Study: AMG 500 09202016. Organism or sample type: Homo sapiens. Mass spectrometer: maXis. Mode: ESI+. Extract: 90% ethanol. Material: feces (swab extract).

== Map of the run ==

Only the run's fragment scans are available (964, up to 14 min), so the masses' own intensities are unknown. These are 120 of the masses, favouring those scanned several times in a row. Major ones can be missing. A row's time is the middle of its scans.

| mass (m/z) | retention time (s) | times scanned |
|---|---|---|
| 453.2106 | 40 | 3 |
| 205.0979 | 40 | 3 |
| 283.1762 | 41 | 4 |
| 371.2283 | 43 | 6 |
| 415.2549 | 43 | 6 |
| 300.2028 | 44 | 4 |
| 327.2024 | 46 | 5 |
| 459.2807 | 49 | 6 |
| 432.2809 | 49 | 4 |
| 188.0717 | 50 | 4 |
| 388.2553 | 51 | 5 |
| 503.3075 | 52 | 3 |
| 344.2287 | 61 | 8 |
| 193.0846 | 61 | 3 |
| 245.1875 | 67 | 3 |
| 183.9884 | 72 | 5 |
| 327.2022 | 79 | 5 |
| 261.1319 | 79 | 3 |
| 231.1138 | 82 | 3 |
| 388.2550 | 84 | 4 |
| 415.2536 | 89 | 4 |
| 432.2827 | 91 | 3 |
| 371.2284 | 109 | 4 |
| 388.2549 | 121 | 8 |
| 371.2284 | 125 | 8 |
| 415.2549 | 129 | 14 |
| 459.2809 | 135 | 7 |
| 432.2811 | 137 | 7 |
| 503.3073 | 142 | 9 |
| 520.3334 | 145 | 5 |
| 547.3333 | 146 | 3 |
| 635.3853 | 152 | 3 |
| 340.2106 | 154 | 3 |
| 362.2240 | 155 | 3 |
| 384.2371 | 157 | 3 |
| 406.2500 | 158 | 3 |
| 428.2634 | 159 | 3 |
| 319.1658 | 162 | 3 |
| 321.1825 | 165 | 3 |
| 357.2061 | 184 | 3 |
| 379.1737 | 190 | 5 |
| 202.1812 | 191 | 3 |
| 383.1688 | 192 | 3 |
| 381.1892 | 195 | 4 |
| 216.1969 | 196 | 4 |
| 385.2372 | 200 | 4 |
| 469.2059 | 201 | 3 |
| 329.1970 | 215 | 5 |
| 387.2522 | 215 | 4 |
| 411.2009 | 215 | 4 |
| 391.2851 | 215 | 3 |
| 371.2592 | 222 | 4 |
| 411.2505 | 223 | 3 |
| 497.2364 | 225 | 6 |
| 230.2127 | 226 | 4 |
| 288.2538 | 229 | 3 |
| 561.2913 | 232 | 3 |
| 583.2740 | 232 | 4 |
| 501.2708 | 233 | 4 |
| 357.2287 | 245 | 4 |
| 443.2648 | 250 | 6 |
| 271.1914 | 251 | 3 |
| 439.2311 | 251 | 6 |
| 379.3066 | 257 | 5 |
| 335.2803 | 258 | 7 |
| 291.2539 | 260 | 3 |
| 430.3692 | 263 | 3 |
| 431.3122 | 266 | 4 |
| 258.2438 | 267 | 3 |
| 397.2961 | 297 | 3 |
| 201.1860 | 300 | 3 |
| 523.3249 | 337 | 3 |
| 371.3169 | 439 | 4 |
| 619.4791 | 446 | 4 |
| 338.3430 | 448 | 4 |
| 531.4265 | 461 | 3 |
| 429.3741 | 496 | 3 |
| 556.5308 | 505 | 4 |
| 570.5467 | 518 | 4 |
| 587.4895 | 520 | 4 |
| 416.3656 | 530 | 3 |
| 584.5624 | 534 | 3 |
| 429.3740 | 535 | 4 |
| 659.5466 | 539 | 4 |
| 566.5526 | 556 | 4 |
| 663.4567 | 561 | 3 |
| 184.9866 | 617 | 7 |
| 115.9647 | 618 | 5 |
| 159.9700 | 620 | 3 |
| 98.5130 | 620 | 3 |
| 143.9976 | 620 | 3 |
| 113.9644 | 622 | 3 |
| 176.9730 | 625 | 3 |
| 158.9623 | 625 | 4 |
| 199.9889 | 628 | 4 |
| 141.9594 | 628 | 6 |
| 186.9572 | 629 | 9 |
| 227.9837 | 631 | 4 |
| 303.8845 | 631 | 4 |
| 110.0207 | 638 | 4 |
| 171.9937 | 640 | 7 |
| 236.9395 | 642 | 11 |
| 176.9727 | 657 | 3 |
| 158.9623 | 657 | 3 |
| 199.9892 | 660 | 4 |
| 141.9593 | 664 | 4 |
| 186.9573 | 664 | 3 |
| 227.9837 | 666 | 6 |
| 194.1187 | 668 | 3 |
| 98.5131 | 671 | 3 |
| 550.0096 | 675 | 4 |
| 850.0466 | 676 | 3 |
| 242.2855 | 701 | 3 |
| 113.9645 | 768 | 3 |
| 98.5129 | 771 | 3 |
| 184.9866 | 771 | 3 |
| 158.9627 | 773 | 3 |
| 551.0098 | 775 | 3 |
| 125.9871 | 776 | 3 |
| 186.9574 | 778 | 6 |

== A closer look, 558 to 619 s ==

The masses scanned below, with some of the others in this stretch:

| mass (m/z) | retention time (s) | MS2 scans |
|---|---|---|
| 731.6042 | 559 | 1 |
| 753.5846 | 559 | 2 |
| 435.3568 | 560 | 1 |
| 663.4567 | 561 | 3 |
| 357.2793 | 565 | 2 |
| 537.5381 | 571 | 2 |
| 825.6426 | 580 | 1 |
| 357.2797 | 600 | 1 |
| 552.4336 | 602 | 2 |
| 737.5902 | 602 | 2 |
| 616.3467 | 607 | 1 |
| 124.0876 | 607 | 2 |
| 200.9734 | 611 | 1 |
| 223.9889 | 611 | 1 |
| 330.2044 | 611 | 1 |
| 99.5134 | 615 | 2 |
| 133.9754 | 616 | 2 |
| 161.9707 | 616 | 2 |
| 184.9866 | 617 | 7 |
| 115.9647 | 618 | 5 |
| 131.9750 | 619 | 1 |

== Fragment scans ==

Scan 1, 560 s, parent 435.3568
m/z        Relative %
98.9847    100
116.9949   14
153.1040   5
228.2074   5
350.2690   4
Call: Ion formula probably C24H52O4P+. This scan alone may not settle the call.
Possible structures for C24H51O4P [M+H]+ (probability): 0.38 Tris(2-ethylhexyl)phosphate, CCCCC(CC)COP(=O)(OCC(CC)CCCC)OCC(CC)CCCC | 0.62 something else
Peak assignments: 98.9847 H4O4P+

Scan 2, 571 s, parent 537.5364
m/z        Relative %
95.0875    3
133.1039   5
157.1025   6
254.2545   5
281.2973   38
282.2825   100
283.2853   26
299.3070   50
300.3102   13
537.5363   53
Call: Tentatively N-[2-(hexadecanoylamino)ethyl]hexadecanamide, CCCCCCCCCCCCCCCC(=O)NCCNC(=O)CCCCCCCCCCCCCCC or a related isomer (C34H68N2O2, [M+H]+). Class: Fatty Acyls.
Peak assignments: 157.1025 C12H13+ | 281.2973 C18H37N2+ | 282.2825 C18H36NO+ | 299.3070 C18H39N2O+ | 537.5363 C34H69N2O2+ (precursor)

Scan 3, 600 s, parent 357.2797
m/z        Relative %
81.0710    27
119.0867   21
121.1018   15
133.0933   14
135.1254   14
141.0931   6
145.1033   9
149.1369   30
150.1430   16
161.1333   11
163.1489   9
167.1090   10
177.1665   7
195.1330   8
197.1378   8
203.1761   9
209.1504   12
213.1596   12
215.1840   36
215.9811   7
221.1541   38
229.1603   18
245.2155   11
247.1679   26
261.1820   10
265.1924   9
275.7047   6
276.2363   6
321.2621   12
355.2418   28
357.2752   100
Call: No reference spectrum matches. No formula scored well. Low-mass fragments fit 163.1489 C12H19+, 161.1333 C12H17+, 121.1018 C9H13+, 119.0867 C9H11+, 81.0710 C6H9+.

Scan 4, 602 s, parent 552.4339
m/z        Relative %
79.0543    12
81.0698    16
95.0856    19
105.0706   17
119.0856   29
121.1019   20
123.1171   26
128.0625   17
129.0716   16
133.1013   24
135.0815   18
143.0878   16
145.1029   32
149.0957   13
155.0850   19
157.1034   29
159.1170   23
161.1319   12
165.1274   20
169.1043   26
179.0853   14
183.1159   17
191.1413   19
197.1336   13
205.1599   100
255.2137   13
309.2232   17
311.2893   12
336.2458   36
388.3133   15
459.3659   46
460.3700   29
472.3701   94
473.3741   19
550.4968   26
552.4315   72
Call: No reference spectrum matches. No formula scored well. Low-mass fragments fit 159.1170 C12H15+, 145.1029 C11H13+, 135.0815 C9H11O+, 133.1013 C10H13+, 129.0716 C10H9+, 123.1171 C9H15+, 121.1019 C9H13+, 119.0856 C9H11+, 105.0706 C8H9+, 95.0856 C7H11+, 81.0698 C6H9+, 79.0543 C6H7+.

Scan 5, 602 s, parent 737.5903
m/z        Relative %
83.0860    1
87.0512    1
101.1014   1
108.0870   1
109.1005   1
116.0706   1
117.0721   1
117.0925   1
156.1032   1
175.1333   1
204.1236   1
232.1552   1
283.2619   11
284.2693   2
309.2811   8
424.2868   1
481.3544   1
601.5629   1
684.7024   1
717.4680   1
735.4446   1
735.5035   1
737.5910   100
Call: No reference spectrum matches. No formula scored well. Low-mass fragments fit 156.1032 C8H14NO2+, 117.0925 C6H13O2+, 116.0706 C5H10NO2+, 83.0860 C6H11+.

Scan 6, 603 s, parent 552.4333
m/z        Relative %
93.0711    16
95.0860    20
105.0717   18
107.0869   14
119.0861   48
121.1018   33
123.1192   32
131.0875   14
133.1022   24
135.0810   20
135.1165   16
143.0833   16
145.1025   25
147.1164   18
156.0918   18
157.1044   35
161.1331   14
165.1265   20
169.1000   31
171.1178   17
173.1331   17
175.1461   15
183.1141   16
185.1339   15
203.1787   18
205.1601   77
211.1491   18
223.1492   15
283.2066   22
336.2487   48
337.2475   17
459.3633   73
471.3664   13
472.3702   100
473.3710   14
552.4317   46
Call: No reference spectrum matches. No formula scored well. Low-mass fragments fit 173.1331 C13H17+, 171.1178 C13H15+, 161.1331 C12H17+, 145.1025 C11H13+, 133.1022 C10H13+, 121.1018 C9H13+, 119.0861 C9H11+, 107.0869 C8H11+, 95.0860 C7H11+, 93.0711 C7H9+.

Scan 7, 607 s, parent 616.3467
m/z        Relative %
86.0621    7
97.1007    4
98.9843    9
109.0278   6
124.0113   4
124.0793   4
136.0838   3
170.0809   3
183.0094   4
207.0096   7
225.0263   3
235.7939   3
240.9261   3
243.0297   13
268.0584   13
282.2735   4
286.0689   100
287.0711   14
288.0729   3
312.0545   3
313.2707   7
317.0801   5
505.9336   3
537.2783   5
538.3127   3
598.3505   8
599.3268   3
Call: Likely formula C27H54NO12P ([M+H]+, ion C27H55NO12P+).
Peak assignments: 98.9843 H4O4P+ | 243.0297 C13H7O5+ | 268.0584 C8H15NO7P+ | 286.0689 C8H17NO8P+ | 317.0801 C13H18O7P+

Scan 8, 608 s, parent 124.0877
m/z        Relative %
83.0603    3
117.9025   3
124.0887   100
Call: Ion formula probably C6H10N3+. This scan alone may not settle the call.
Peak assignments: 83.0603 C4H7N2+ | 124.0887 C6H10N3+ (precursor)

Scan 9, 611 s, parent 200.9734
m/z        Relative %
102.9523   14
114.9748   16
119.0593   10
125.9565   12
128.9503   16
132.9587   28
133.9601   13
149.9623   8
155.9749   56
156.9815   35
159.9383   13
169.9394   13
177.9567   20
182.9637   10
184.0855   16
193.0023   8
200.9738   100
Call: Likely inorganic or metal-containing ion. This scan alone may not settle the call.

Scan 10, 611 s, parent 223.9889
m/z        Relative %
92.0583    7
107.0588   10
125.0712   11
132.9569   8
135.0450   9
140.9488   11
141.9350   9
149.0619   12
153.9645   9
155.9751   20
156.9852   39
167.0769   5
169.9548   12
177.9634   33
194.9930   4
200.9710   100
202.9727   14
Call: Likely inorganic or metal-containing ion.

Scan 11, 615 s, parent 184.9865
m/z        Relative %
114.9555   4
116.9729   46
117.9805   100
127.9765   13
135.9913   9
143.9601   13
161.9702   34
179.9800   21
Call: Likely inorganic or metal-containing ion.

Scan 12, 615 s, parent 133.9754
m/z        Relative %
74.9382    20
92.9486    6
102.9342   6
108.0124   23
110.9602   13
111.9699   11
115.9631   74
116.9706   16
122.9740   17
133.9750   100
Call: Likely inorganic or metal-containing ion. This scan alone may not settle the call.

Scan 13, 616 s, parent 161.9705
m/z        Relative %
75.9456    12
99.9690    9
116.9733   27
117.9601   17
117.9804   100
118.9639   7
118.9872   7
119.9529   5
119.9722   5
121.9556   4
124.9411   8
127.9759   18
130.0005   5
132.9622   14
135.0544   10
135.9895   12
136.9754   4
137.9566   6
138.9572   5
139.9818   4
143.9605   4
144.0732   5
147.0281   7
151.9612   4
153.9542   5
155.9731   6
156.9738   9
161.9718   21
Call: Likely inorganic or metal-containing ion. This scan alone may not settle the call.

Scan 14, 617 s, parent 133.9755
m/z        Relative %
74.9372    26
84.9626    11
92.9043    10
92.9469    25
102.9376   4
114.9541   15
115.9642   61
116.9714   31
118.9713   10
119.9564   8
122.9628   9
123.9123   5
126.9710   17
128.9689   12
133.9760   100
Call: Likely inorganic or metal-containing ion.

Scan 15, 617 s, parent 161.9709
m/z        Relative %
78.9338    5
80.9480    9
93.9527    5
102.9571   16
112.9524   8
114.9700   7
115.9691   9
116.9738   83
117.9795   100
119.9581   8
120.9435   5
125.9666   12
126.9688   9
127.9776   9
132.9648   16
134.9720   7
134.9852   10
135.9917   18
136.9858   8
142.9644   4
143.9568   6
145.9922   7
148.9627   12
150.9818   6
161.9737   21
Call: Likely inorganic or metal-containing ion. This scan alone may not settle the call.

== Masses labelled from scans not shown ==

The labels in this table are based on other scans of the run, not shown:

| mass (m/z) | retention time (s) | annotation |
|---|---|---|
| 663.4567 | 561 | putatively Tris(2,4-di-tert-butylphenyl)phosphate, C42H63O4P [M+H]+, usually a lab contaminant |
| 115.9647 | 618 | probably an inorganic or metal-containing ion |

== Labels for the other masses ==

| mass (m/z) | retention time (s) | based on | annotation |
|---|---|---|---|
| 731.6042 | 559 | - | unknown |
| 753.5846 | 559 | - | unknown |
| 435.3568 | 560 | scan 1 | tentatively C24H52O4P+ |
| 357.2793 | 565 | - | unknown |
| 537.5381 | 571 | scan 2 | tentatively N-[2-(hexadecanoylamino)ethyl]hexadecanamide or an isomer, C34H68N2O2 [M+H]+, usually a lab contaminant |
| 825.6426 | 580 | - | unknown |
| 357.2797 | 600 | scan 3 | unknown |
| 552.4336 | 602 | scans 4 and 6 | unknown |
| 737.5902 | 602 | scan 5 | unknown |
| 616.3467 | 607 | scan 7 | probably C27H54NO12P [M+H]+ |
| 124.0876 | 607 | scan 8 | tentatively C6H10N3+ |
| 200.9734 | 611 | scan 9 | probably an inorganic or metal-containing ion |
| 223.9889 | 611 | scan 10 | probably an inorganic or metal-containing ion |
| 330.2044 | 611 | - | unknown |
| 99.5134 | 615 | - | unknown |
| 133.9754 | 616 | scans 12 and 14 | probably an inorganic or metal-containing ion |
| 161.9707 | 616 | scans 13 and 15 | probably an inorganic or metal-containing ion |
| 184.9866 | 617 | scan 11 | probably an inorganic or metal-containing ion |
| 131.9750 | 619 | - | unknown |